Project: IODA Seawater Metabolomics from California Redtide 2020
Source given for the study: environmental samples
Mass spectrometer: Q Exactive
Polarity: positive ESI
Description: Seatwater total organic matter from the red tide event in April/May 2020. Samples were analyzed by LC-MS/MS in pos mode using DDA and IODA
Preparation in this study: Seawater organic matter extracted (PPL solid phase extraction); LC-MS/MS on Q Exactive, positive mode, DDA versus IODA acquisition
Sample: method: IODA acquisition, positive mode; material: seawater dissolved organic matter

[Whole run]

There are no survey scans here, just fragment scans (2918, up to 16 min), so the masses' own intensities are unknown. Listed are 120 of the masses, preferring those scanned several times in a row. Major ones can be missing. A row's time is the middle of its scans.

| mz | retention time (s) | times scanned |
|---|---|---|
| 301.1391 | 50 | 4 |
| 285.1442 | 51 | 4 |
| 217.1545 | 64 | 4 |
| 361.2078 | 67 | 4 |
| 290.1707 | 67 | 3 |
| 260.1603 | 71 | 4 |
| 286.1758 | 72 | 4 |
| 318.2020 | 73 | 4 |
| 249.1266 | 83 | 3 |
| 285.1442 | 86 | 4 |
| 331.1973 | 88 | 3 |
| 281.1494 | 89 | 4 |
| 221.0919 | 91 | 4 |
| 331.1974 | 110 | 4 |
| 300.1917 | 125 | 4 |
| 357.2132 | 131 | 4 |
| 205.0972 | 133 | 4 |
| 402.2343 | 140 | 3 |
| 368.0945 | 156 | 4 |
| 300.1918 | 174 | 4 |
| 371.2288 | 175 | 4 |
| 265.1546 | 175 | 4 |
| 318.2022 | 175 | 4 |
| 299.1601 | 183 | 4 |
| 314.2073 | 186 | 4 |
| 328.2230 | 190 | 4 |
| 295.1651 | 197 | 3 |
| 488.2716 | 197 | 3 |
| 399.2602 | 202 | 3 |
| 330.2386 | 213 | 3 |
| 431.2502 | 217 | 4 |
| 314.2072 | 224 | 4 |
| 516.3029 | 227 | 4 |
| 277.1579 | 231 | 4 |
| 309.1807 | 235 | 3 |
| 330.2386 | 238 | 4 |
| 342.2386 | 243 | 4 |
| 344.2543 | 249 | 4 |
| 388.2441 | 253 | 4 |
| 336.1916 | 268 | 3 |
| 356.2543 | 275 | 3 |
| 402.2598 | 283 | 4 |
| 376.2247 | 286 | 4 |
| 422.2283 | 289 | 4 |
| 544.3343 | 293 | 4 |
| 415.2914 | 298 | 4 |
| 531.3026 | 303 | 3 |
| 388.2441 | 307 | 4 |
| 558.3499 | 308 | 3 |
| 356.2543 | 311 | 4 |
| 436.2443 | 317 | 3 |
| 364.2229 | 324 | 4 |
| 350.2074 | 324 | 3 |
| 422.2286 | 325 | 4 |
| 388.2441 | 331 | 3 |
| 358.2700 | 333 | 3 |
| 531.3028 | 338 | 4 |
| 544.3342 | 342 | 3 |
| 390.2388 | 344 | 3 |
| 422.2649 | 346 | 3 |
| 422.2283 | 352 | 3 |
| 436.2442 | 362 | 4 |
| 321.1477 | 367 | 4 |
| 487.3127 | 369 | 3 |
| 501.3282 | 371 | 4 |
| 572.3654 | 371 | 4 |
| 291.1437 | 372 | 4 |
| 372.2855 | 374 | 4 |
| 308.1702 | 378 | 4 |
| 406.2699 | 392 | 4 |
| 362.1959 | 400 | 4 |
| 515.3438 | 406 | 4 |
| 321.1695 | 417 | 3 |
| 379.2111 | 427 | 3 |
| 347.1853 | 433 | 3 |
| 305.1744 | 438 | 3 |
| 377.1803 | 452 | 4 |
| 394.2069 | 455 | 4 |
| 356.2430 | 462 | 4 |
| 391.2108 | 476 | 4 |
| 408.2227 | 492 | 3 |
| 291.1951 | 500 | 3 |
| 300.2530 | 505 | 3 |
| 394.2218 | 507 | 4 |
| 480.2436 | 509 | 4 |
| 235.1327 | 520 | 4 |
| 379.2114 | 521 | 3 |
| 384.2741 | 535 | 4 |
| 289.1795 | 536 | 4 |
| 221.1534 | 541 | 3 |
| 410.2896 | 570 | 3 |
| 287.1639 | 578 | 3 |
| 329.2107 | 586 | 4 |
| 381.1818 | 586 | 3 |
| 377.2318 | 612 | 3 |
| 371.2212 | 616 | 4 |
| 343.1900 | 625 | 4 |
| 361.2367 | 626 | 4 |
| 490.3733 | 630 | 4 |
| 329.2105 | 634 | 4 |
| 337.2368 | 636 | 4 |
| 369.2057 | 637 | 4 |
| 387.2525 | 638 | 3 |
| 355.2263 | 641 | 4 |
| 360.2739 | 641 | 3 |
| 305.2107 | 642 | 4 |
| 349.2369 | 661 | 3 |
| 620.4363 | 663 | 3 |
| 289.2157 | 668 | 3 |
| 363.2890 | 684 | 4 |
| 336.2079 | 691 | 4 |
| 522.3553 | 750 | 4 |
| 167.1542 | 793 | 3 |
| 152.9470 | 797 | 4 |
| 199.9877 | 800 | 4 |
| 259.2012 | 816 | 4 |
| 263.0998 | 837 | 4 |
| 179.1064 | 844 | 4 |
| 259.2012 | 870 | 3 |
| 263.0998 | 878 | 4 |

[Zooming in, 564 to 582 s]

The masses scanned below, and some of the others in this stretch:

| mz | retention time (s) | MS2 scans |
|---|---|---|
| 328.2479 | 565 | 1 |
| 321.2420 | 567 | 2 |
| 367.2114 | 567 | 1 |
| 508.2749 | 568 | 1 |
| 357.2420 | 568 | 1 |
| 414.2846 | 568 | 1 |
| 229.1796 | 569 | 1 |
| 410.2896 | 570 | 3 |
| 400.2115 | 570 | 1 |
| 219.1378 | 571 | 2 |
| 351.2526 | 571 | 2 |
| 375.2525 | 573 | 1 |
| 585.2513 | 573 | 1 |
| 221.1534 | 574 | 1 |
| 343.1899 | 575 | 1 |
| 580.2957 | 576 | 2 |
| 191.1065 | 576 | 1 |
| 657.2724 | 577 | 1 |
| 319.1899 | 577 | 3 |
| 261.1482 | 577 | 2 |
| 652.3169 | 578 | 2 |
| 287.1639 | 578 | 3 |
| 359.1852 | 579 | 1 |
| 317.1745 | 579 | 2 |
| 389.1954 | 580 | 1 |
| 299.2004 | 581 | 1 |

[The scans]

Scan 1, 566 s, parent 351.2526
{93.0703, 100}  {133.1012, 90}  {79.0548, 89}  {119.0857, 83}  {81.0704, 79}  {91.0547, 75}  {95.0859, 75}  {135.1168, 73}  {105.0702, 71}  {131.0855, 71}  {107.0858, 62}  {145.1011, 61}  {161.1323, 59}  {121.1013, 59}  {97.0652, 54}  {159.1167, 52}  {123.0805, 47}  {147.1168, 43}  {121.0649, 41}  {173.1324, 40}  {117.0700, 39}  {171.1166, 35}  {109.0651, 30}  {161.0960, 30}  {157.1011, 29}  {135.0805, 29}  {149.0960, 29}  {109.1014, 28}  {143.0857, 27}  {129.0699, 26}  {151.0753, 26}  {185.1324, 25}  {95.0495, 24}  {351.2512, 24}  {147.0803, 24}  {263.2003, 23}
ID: C21H35O4+; most likely C21H34O4 as [M+H]+. No structure assigned.
Fragment ions:
351.2512 = precursor
263.2003 = C17H27O2+ (loss of C4H8O2)
185.1324 = C14H17+
173.1324 = C13H17+
171.1166 = C13H15+
161.1323 = C12H17+
161.0960 = C11H13O+
159.1167 = C12H15+
157.1011 = C12H13+
151.0753 = C9H11O2+
149.0960 = C10H13O+
147.1168 = C11H15+
147.0803 = C10H11O+
145.1011 = C11H13+
143.0857 = C11H11+
135.1168 = C10H15+
135.0805 = C9H11O+
133.1012 = C10H13+
131.0855 = C10H11+
129.0699 = C10H9+
123.0805 = C8H11O+
121.1013 = C9H13+
121.0649 = C8H9O+
119.0857 = C9H11+
117.0700 = C9H9+
109.1014 = C8H13+
109.0651 = C7H9O+
107.0858 = C8H11+
105.0702 = C8H9+
97.0652 = C6H9O+
95.0859 = C7H11+
95.0495 = C6H7O+
93.0703 = C7H9+
91.0547 = C7H7+
81.0704 = C6H9+
79.0548 = C6H7+

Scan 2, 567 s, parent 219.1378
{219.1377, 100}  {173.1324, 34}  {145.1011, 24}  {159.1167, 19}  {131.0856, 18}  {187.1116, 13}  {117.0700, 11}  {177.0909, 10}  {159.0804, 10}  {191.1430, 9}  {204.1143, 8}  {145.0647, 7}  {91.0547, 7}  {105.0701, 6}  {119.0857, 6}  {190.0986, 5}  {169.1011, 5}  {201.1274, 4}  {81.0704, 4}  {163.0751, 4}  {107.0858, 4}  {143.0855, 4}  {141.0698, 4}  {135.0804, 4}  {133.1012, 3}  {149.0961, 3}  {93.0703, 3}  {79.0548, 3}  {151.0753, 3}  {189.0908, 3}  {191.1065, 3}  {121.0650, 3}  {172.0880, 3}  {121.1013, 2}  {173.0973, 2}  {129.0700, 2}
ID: Composition C14H19O2+; not identified further.
Fragment ions:
219.1377 = precursor
204.1143 = C13H16O2+•
201.1274 = C14H17O+ (loss of H2O)
191.1430 = C13H19O+ (loss of CO)
191.1065 = C12H15O2+ (loss of C2H4)
190.0986 = C12H14O2+•
189.0908 = C12H13O2+ (loss of C2H6)
187.1116 = C13H15O+ (loss of CH4O)
177.0909 = C11H13O2+ (loss of C3H6)
173.1324 = C13H17+ (loss of CH2O2)
169.1011 = C13H13+
163.0751 = C10H11O2+ (loss of C4H8)
159.1167 = C12H15+ (loss of C2H4O2)
159.0804 = C11H11O+ (loss of C3H8O)
151.0753 = C9H11O2+ (loss of C5H8)
149.0961 = C10H13O+ (loss of C4H6O)
145.1011 = C11H13+ (loss of C3H6O2)
145.0647 = C10H9O+ (loss of C4H10O)
143.0855 = C11H11+ (loss of C3H8O2)
141.0698 = C11H9+
135.0804 = C9H11O+ (loss of C5H8O)
133.1012 = C10H13+ (loss of C4H6O2)
131.0856 = C10H11+ (loss of C4H8O2)
129.0700 = C10H9+ (loss of C4H10O2)
121.1013 = C9H13+ (loss of C5H6O2)
121.0650 = C8H9O+ (loss of C6H10O)
119.0857 = C9H11+
117.0700 = C9H9+
107.0858 = C8H11+
105.0701 = C8H9+
93.0703 = C7H9+
91.0547 = C7H7+
81.0704 = C6H9+
79.0548 = C6H7+

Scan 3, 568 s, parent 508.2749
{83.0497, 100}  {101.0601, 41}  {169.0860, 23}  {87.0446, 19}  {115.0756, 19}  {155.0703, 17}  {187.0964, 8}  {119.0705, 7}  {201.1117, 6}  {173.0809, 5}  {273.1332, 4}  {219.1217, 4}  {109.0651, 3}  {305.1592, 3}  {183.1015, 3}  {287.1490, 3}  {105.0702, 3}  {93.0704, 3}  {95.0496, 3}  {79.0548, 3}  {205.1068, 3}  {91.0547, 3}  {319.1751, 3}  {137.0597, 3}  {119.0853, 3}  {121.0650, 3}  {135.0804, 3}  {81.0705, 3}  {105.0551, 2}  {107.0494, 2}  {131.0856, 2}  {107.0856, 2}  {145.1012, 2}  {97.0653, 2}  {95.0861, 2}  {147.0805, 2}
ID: C23H42NO11+; most likely C23H38O11 as [M+NH4]+. No structure assigned. Class: Carboxylic acids and derivatives.
Fragment ions:
273.1332 = C13H21O6+
201.1117 = C10H17O4+
187.0964 = C9H15O4+
173.0809 = C8H13O4+
169.0860 = C9H13O3+
155.0703 = C8H11O3+
119.0705 = C5H11O3+
115.0756 = C6H11O2+
101.0601 = C5H9O2+
87.0446 = C4H7O2+
83.0497 = C5H7O+

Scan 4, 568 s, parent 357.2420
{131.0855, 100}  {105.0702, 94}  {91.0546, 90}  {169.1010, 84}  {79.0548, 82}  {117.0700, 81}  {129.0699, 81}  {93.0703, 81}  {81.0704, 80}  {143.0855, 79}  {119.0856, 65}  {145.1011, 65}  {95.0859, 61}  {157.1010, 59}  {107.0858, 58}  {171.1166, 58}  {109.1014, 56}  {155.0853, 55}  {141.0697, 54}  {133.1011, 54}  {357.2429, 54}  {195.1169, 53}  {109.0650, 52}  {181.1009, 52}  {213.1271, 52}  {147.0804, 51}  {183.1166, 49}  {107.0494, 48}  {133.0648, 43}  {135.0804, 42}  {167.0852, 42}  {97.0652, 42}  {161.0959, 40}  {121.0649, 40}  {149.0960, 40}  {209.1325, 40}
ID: Composition C23H33O3+; not identified further.
Fragment ions:
357.2429 = precursor
213.1271 = C15H17O+
209.1325 = C16H17+
195.1169 = C15H15+
183.1166 = C14H15+
181.1009 = C14H13+
171.1166 = C13H15+
169.1010 = C13H13+
167.0852 = C13H11+
161.0959 = C11H13O+
157.1010 = C12H13+
155.0853 = C12H11+
149.0960 = C10H13O+
147.0804 = C10H11O+
145.1011 = C11H13+
143.0855 = C11H11+
141.0697 = C11H9+
135.0804 = C9H11O+
133.1011 = C10H13+
133.0648 = C9H9O+
131.0855 = C10H11+
129.0699 = C10H9+
121.0649 = C8H9O+
119.0856 = C9H11+
117.0700 = C9H9+
109.1014 = C8H13+
109.0650 = C7H9O+
107.0858 = C8H11+
107.0494 = C7H7O+
105.0702 = C8H9+
97.0652 = C6H9O+
95.0859 = C7H11+
93.0703 = C7H9+
91.0546 = C7H7+
81.0704 = C6H9+
79.0548 = C6H7+

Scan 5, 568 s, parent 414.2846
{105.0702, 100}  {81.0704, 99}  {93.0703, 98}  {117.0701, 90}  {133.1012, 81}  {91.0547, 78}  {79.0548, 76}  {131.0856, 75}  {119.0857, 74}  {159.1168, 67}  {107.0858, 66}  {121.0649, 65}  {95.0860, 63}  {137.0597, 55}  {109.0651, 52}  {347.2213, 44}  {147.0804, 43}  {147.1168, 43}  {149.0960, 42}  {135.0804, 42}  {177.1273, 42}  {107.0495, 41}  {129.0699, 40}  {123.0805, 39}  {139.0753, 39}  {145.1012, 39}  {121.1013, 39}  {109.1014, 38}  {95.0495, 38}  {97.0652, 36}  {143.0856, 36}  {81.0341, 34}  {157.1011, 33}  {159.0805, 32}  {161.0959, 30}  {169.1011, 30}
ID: C22H40NO6+; most likely C22H36O6 as [M+NH4]+. No structure assigned.
Fragment ions:
347.2213 = C21H31O4+
177.1273 = C12H17O+
169.1011 = C13H13+
161.0959 = C11H13O+
159.1168 = C12H15+
159.0805 = C11H11O+
157.1011 = C12H13+
149.0960 = C10H13O+
147.1168 = C11H15+
147.0804 = C10H11O+
145.1012 = C11H13+
143.0856 = C11H11+
139.0753 = C8H11O2+
137.0597 = C8H9O2+
135.0804 = C9H11O+
133.1012 = C10H13+
131.0856 = C10H11+
129.0699 = C10H9+
123.0805 = C8H11O+
121.1013 = C9H13+
121.0649 = C8H9O+
119.0857 = C9H11+
117.0701 = C9H9+
109.1014 = C8H13+
109.0651 = C7H9O+
107.0858 = C8H11+
107.0495 = C7H7O+
105.0702 = C8H9+
97.0652 = C6H9O+
95.0860 = C7H11+
95.0495 = C6H7O+
93.0703 = C7H9+
91.0547 = C7H7+
81.0704 = C6H9+
81.0341 = C5H5O+
79.0548 = C6H7+

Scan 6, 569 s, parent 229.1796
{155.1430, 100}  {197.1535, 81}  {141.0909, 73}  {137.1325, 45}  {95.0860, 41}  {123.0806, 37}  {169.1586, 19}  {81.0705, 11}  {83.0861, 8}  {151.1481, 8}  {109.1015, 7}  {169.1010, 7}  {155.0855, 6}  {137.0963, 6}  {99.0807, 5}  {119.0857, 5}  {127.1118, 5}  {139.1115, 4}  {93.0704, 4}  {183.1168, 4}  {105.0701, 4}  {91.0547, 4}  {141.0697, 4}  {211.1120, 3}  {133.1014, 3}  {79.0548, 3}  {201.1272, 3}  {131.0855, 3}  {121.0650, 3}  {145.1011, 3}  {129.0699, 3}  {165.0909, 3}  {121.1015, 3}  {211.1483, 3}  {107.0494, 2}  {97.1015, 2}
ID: C13H25O3+; most likely C13H24O3 as [M+H]+. No structure assigned.
Fragment ions:
197.1535 = C12H21O2+ (loss of CH4O)
169.1586 = C11H21O+ (loss of C2H4O2)
155.1430 = C10H19O+ (loss of C3H6O2)
151.1481 = C11H19+ (loss of C2H6O3)
141.0909 = C8H13O2+ (loss of C5H12O)
139.1115 = C9H15O+ (loss of C4H10O2)
137.1325 = C10H17+ (loss of C3H8O3)
127.1118 = C8H15O+
123.0806 = C8H11O+
119.0857 = C9H11+
109.1015 = C8H13+
99.0807 = C6H11O+
95.0860 = C7H11+
93.0704 = C7H9+
83.0861 = C6H11+
81.0705 = C6H9+

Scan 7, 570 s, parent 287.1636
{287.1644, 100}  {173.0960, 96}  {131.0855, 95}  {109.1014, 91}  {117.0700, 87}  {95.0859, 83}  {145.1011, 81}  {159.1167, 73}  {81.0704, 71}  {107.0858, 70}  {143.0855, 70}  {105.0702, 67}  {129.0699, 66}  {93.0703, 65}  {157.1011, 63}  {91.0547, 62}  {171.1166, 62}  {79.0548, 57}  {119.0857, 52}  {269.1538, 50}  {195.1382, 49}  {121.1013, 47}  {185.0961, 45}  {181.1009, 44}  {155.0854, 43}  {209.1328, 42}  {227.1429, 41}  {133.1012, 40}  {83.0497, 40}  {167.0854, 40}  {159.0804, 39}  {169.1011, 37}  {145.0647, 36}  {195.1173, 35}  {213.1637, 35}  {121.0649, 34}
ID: Composition C18H23O3+; not identified further.
Fragment ions:
287.1644 = precursor
269.1538 = C18H21O2+ (loss of H2O)
227.1429 = C16H19O+ (loss of C2H4O2)
213.1637 = C16H21+ (loss of C2H2O3)
209.1328 = C16H17+ (loss of C2H6O3)
195.1382 = C12H19O2+ (loss of C6H4O)
195.1173 = C15H15+ (loss of C3H8O3)
185.0961 = C13H13O+
181.1009 = C14H13+
173.0960 = C12H13O+
171.1166 = C13H15+
169.1011 = C13H13+
167.0854 = C13H11+
159.1167 = C12H15+
159.0804 = C11H11O+
157.1011 = C12H13+
155.0854 = C12H11+
145.1011 = C11H13+
145.0647 = C10H9O+
143.0855 = C11H11+
133.1012 = C10H13+
131.0855 = C10H11+
129.0699 = C10H9+
121.1013 = C9H13+
121.0649 = C8H9O+
119.0857 = C9H11+
117.0700 = C9H9+
109.1014 = C8H13+
107.0858 = C8H11+
105.0702 = C8H9+
95.0859 = C7H11+
93.0703 = C7H9+
91.0547 = C7H7+
83.0497 = C5H7O+
81.0704 = C6H9+
79.0548 = C6H7+

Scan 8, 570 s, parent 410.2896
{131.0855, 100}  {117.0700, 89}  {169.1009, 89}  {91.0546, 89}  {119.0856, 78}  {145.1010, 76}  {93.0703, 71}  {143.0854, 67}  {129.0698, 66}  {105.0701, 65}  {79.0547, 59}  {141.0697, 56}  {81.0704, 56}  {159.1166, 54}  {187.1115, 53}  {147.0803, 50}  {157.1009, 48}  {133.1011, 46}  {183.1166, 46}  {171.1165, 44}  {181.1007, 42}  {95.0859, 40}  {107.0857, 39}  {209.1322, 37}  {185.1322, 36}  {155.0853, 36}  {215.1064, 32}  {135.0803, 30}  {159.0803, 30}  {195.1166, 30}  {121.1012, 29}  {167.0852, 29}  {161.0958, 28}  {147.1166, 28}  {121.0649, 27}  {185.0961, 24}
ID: Composition C23H40NO5+; not identified further.
Fragment ions:
215.1064 = C14H15O2+
209.1322 = C16H17+
195.1166 = C15H15+
187.1115 = C13H15O+
185.1322 = C14H17+
185.0961 = C13H13O+
183.1166 = C14H15+
181.1007 = C14H13+
171.1165 = C13H15+
169.1009 = C13H13+
167.0852 = C13H11+
161.0958 = C11H13O+
159.1166 = C12H15+
159.0803 = C11H11O+
157.1009 = C12H13+
155.0853 = C12H11+
147.1166 = C11H15+
147.0803 = C10H11O+
145.1010 = C11H13+
143.0854 = C11H11+
141.0697 = C11H9+
135.0803 = C9H11O+
133.1011 = C10H13+
131.0855 = C10H11+
129.0698 = C10H9+
121.1012 = C9H13+
121.0649 = C8H9O+
119.0856 = C9H11+
117.0700 = C9H9+
107.0857 = C8H11+
105.0701 = C8H9+
95.0859 = C7H11+
93.0703 = C7H9+
91.0546 = C7H7+
81.0704 = C6H9+
79.0547 = C6H7+

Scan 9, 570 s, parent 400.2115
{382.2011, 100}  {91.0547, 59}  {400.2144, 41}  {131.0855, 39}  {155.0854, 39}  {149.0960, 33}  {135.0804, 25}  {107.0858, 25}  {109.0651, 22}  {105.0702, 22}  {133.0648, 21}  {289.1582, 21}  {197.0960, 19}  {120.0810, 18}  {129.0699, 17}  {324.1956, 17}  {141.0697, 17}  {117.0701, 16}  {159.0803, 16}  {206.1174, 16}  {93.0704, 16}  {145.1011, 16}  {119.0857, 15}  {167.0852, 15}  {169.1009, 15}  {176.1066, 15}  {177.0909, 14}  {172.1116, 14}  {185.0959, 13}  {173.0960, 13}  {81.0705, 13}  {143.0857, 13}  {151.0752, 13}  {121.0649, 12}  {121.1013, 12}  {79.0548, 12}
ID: Composition C23H30NO5+; not identified further.
Fragment ions:
400.2144 = precursor
382.2011 = C23H28NO4+ (loss of H2O)
324.1956 = C21H26NO2+ (loss of C2H4O3)
289.1582 = C21H21O+
206.1174 = C12H16NO2+
197.0960 = C14H13O+
185.0959 = C13H13O+
177.0909 = C11H13O2+
176.1066 = C11H14NO+
173.0960 = C12H13O+
172.1116 = C12H14N+
169.1009 = C13H13+
167.0852 = C13H11+
159.0803 = C11H11O+
155.0854 = C12H11+
151.0752 = C9H11O2+
149.0960 = C10H13O+
145.1011 = C11H13+
143.0857 = C11H11+
141.0697 = C11H9+
135.0804 = C9H11O+
133.0648 = C9H9O+
131.0855 = C10H11+
129.0699 = C10H9+
121.1013 = C9H13+
121.0649 = C8H9O+
120.0810 = C8H10N+
119.0857 = C9H11+
117.0701 = C9H9+
109.0651 = C7H9O+
107.0858 = C8H11+
105.0702 = C8H9+
93.0704 = C7H9+
91.0547 = C7H7+
81.0705 = C6H9+
79.0548 = C6H7+

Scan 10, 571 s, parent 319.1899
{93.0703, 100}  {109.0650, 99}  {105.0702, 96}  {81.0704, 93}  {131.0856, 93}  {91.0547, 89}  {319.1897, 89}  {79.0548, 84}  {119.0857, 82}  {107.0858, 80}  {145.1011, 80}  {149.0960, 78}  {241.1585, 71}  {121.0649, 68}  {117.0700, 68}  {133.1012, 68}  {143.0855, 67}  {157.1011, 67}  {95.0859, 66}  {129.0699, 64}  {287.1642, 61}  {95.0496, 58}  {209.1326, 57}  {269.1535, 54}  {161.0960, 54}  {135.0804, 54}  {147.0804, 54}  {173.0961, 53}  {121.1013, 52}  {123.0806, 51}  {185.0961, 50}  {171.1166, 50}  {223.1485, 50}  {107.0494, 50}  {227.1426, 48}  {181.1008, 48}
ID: C19H27O4+; most likely C19H26O4 as [M+H]+. No structure assigned.
Fragment ions:
319.1897 = precursor
287.1642 = C18H23O3+ (loss of CH4O)
269.1535 = C18H21O2+
241.1585 = C17H21O+ (loss of C2H6O3)
227.1426 = C16H19O+ (loss of C3H8O3)
223.1485 = C17H19+
209.1326 = C16H17+
185.0961 = C13H13O+
173.0961 = C12H13O+
171.1166 = C13H15+
161.0960 = C11H13O+
157.1011 = C12H13+
149.0960 = C10H13O+
147.0804 = C10H11O+
145.1011 = C11H13+
143.0855 = C11H11+
135.0804 = C9H11O+
133.1012 = C10H13+
131.0856 = C10H11+
129.0699 = C10H9+
123.0806 = C8H11O+
121.1013 = C9H13+
121.0649 = C8H9O+
119.0857 = C9H11+
117.0700 = C9H9+
109.0650 = C7H9O+
107.0858 = C8H11+
107.0494 = C7H7O+
105.0702 = C8H9+
95.0859 = C7H11+
95.0496 = C6H7O+
93.0703 = C7H9+
91.0547 = C7H7+
81.0704 = C6H9+
79.0548 = C6H7+

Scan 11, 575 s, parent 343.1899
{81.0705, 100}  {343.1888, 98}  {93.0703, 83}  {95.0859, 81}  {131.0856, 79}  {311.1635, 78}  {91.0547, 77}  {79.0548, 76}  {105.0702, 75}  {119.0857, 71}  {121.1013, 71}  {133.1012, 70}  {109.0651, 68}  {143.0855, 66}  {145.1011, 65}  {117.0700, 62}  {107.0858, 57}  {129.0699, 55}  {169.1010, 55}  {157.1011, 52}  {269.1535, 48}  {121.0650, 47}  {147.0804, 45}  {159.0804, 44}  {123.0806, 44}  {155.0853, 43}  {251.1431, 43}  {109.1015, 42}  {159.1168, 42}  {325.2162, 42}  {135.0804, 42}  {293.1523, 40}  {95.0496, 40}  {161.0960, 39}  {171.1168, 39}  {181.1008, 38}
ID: Composition C21H27O4+; not identified further.
Fragment ions:
343.1888 = precursor
311.1635 = C20H23O3+ (loss of CH4O)
269.1535 = C18H21O2+ (loss of C3H6O2)
251.1431 = C18H19O+ (loss of C3H8O3)
181.1008 = C14H13+
171.1168 = C13H15+
169.1010 = C13H13+
161.0960 = C11H13O+
159.1168 = C12H15+
159.0804 = C11H11O+
157.1011 = C12H13+
155.0853 = C12H11+
147.0804 = C10H11O+
145.1011 = C11H13+
143.0855 = C11H11+
135.0804 = C9H11O+
133.1012 = C10H13+
131.0856 = C10H11+
129.0699 = C10H9+
123.0806 = C8H11O+
121.1013 = C9H13+
121.0650 = C8H9O+
119.0857 = C9H11+
117.0700 = C9H9+
109.1015 = C8H13+
109.0651 = C7H9O+
107.0858 = C8H11+
105.0702 = C8H9+
95.0859 = C7H11+
95.0496 = C6H7O+
93.0703 = C7H9+
91.0547 = C7H7+
81.0705 = C6H9+
79.0548 = C6H7+

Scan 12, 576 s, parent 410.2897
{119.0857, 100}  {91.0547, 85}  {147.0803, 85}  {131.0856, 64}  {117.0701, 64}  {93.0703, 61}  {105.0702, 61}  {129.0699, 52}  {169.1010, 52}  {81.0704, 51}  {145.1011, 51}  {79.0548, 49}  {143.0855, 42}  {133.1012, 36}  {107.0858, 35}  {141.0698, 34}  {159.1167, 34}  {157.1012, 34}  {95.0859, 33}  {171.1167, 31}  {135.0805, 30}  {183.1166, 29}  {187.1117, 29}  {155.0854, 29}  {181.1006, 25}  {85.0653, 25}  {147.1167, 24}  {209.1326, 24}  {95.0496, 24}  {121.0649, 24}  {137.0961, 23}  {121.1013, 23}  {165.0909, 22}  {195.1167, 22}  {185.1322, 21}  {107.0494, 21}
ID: Composition C23H40NO5+; not identified further.
Fragment ions:
209.1326 = C16H17+
195.1167 = C15H15+
187.1117 = C13H15O+
185.1322 = C14H17+
183.1166 = C14H15+
181.1006 = C14H13+
171.1167 = C13H15+
169.1010 = C13H13+
165.0909 = C10H13O2+
159.1167 = C12H15+
157.1012 = C12H13+
155.0854 = C12H11+
147.1167 = C11H15+
147.0803 = C10H11O+
145.1011 = C11H13+
143.0855 = C11H11+
141.0698 = C11H9+
137.0961 = C9H13O+
135.0805 = C9H11O+
133.1012 = C10H13+
131.0856 = C10H11+
129.0699 = C10H9+
121.1013 = C9H13+
121.0649 = C8H9O+
119.0857 = C9H11+
117.0701 = C9H9+
107.0858 = C8H11+
107.0494 = C7H7O+
105.0702 = C8H9+
95.0859 = C7H11+
95.0496 = C6H7O+
93.0703 = C7H9+
91.0547 = C7H7+
85.0653 = C5H9O+
81.0704 = C6H9+
79.0548 = C6H7+

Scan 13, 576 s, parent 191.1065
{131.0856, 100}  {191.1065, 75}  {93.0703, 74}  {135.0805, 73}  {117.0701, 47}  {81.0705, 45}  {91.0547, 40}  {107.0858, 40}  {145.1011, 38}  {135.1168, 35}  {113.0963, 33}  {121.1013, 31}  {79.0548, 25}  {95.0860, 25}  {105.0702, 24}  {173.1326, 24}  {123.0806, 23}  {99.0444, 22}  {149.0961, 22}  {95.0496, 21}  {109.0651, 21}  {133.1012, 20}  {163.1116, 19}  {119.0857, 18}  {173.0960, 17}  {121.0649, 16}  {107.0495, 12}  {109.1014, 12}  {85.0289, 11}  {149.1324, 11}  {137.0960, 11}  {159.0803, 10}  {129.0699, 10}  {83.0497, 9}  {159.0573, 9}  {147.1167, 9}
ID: Composition C12H15O2+; not identified further.
Fragment ions:
191.1065 = precursor
173.0960 = C12H13O+ (loss of H2O)
163.1116 = C11H15O+ (loss of CO)
159.0803 = C11H11O+ (loss of CH4O)
149.0961 = C10H13O+ (loss of C2H2O)
147.1167 = C11H15+ (loss of CO2)
145.1011 = C11H13+ (loss of CH2O2)
137.0960 = C9H13O+ (loss of C3H2O)
135.1168 = C10H15+ (loss of C2O2)
135.0805 = C9H11O+ (loss of C3H4O)
133.1012 = C10H13+ (loss of C2H2O2)
131.0856 = C10H11+ (loss of C2H4O2)
129.0699 = C10H9+ (loss of C2H6O2)
123.0806 = C8H11O+ (loss of C4H4O)
121.1013 = C9H13+ (loss of C3H2O2)
121.0649 = C8H9O+ (loss of C4H6O)
119.0857 = C9H11+ (loss of C3H4O2)
117.0701 = C9H9+ (loss of C3H6O2)
109.1014 = C8H13+ (loss of C4H2O2)
109.0651 = C7H9O+ (loss of C5H6O)
107.0858 = C8H11+ (loss of C4H4O2)
107.0495 = C7H7O+ (loss of C5H8O)
105.0702 = C8H9+ (loss of C4H6O2)
99.0444 = C5H7O2+ (loss of C7H8)
95.0860 = C7H11+ (loss of C5H4O2)
95.0496 = C6H7O+ (loss of C6H8O)
93.0703 = C7H9+ (loss of C5H6O2)
91.0547 = C7H7+
85.0289 = C4H5O2+
83.0497 = C5H7O+
81.0705 = C6H9+
79.0548 = C6H7+

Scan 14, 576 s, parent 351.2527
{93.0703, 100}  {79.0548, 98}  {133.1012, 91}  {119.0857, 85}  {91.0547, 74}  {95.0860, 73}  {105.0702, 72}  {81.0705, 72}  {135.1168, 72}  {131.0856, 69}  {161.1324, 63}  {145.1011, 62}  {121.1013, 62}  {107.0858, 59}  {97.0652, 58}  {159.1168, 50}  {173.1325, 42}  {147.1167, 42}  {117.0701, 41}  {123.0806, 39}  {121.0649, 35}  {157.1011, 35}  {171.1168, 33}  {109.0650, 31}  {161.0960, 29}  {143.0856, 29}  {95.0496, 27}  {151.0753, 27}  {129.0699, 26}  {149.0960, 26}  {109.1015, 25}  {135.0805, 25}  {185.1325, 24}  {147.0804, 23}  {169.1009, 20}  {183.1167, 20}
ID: C21H35O4+; most likely C21H34O4 as [M+H]+. No structure assigned.
Fragment ions:
185.1325 = C14H17+
183.1167 = C14H15+
173.1325 = C13H17+
171.1168 = C13H15+
169.1009 = C13H13+
161.1324 = C12H17+
161.0960 = C11H13O+
159.1168 = C12H15+
157.1011 = C12H13+
151.0753 = C9H11O2+
149.0960 = C10H13O+
147.1167 = C11H15+
147.0804 = C10H11O+
145.1011 = C11H13+
143.0856 = C11H11+
135.1168 = C10H15+
135.0805 = C9H11O+
133.1012 = C10H13+
131.0856 = C10H11+
129.0699 = C10H9+
123.0806 = C8H11O+
121.1013 = C9H13+
121.0649 = C8H9O+
119.0857 = C9H11+
117.0701 = C9H9+
109.1015 = C8H13+
109.0650 = C7H9O+
107.0858 = C8H11+
105.0702 = C8H9+
97.0652 = C6H9O+
95.0860 = C7H11+
95.0496 = C6H7O+
93.0703 = C7H9+
91.0547 = C7H7+
81.0705 = C6H9+
79.0548 = C6H7+

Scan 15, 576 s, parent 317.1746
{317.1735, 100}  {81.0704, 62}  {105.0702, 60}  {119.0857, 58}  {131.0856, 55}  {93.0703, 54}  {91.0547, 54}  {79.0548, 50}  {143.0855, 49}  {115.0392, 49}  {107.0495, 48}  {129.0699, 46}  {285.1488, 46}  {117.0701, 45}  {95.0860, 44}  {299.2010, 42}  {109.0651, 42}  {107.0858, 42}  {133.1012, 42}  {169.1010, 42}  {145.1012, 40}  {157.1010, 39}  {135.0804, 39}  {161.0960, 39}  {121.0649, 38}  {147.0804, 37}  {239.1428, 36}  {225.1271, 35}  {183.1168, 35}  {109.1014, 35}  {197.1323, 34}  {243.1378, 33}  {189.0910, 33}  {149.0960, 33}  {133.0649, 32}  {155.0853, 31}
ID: Composition C19H25O4+; not identified further.
Fragment ions:
317.1735 = precursor
285.1488 = C18H21O3+ (loss of CH4O)
243.1378 = C16H19O2+ (loss of C3H6O2)
239.1428 = C17H19O+ (loss of C2H6O3)
225.1271 = C16H17O+ (loss of C3H8O3)
197.1323 = C15H17+
189.0910 = C12H13O2+
183.1168 = C14H15+
169.1010 = C13H13+
161.0960 = C11H13O+
157.1010 = C12H13+
155.0853 = C12H11+
149.0960 = C10H13O+
147.0804 = C10H11O+
145.1012 = C11H13+
143.0855 = C11H11+
135.0804 = C9H11O+
133.1012 = C10H13+
133.0649 = C9H9O+
131.0856 = C10H11+
129.0699 = C10H9+
121.0649 = C8H9O+
119.0857 = C9H11+
117.0701 = C9H9+
115.0392 = C5H7O3+
109.1014 = C8H13+
109.0651 = C7H9O+
107.0858 = C8H11+
107.0495 = C7H7O+
105.0702 = C8H9+
95.0860 = C7H11+
93.0703 = C7H9+
91.0547 = C7H7+
81.0704 = C6H9+
79.0548 = C6H7+

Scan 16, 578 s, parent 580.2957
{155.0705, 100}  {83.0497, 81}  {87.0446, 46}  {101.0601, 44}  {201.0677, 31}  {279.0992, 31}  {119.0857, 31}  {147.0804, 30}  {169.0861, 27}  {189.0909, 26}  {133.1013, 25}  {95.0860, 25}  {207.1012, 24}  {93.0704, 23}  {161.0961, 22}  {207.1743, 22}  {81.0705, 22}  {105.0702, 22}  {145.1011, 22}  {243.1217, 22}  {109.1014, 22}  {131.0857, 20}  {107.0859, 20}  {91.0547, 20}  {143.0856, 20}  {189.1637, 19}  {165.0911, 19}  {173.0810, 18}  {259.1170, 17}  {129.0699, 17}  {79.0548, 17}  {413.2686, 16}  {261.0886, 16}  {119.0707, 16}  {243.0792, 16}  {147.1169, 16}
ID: C26H46NO13+; most likely C26H42O13 as [M+NH4]+. No structure assigned.
Fragment ions:
259.1170 = C12H19O6+
207.1743 = C14H23O+
207.1012 = C12H15O3+
189.1637 = C14H21+
189.0909 = C12H13O2+
173.0810 = C8H13O4+
169.0861 = C9H13O3+
165.0911 = C10H13O2+
161.0961 = C11H13O+
155.0705 = C8H11O3+
147.1169 = C11H15+
147.0804 = C10H11O+
145.1011 = C11H13+
143.0856 = C11H11+
133.1013 = C10H13+
131.0857 = C10H11+
129.0699 = C10H9+
119.0857 = C9H11+
119.0707 = C5H11O3+
109.1014 = C8H13+
107.0859 = C8H11+
105.0702 = C8H9+
101.0601 = C5H9O2+
95.0860 = C7H11+
93.0704 = C7H9+
91.0547 = C7H7+
87.0446 = C4H7O2+
83.0497 = C5H7O+
81.0705 = C6H9+
79.0548 = C6H7+

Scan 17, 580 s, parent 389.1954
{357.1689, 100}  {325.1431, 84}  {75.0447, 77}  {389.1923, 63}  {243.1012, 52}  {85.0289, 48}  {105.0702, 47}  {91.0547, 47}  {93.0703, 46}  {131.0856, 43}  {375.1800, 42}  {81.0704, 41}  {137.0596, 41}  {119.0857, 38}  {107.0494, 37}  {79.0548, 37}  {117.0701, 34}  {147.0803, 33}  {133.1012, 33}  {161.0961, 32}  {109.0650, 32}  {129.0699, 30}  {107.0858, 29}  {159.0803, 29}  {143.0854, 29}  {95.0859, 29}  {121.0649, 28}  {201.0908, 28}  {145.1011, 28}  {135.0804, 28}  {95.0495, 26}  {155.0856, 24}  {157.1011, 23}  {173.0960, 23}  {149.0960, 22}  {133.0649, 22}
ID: Precursor loses CH4O to 357.1689. By mass alone: 157.1011 C12H13+, 155.0856 C12H11+, 149.0960 C10H13O+, 147.0803 C10H11O+, 145.1011 C11H13+, 143.0854 C11H11+, 135.0804 C9H11O+, 133.1012 C10H13+, 131.0856 C10H11+, 129.0699 C10H9+, 121.0649 C8H9O+, 119.0857 C9H11+, 117.0701 C9H9+, 109.0650 C7H9O+, 107.0858 C8H11+, 107.0494 C7H7O+, 105.0702 C8H9+, 95.0859 C7H11+, 95.0495 C6H7O+, 93.0703 C7H9+, 91.0547 C7H7+, 85.0289 C4H5O2+, 81.0704 C6H9+, 79.0548 C6H7+. Possible markers: 91.0547 (benzyl or tropylium).

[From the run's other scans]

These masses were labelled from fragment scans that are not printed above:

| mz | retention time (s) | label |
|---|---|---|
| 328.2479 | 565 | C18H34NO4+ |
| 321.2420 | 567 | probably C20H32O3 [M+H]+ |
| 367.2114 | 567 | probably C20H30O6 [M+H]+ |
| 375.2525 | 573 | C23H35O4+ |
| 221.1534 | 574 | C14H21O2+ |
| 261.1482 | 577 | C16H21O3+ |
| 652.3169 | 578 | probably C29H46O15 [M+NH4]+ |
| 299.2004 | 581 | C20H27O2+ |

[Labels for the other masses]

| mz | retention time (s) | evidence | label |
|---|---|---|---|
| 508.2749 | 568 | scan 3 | probably C23H38O11 [M+NH4]+ |
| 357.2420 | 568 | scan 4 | C23H33O3+ |
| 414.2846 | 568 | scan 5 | probably C22H36O6 [M+NH4]+ |
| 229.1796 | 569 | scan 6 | probably C13H24O3 [M+H]+ |
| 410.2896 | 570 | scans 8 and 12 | C23H40NO5+ |
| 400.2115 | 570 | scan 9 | C23H30NO5+ |
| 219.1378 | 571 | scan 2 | C14H19O2+ |
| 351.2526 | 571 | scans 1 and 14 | probably C21H34O4 [M+H]+ |
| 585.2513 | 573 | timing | probably [M+Na]+ of the molecule that gives 580.2957 (C26H42O13) |
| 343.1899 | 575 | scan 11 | C21H27O4+ |
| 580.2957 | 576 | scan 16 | probably C26H42O13 [M+NH4]+ |
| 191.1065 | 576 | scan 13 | C12H15O2+ |
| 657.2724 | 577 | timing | probably [M+Na]+ of the molecule that gives 652.3169 (C29H46O15) |
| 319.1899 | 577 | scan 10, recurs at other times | probably C19H26O4 [M+H]+ (perhaps background, or a peak's tail) |
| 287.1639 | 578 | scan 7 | C18H23O3+ |
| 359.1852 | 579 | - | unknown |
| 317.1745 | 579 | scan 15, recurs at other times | C19H25O4+ (perhaps background, or a peak's tail) |
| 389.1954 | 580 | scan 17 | unknown |

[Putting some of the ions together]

- At 576 s, 2 masses probably come from one molecule, C26H42O13: 580.2957 [M+NH4]+ and 585.2513 [M+Na]+.
- At 578 s, 2 masses probably come from one molecule, C29H46O15: 652.3169 [M+NH4]+ and 657.2724 [M+Na]+.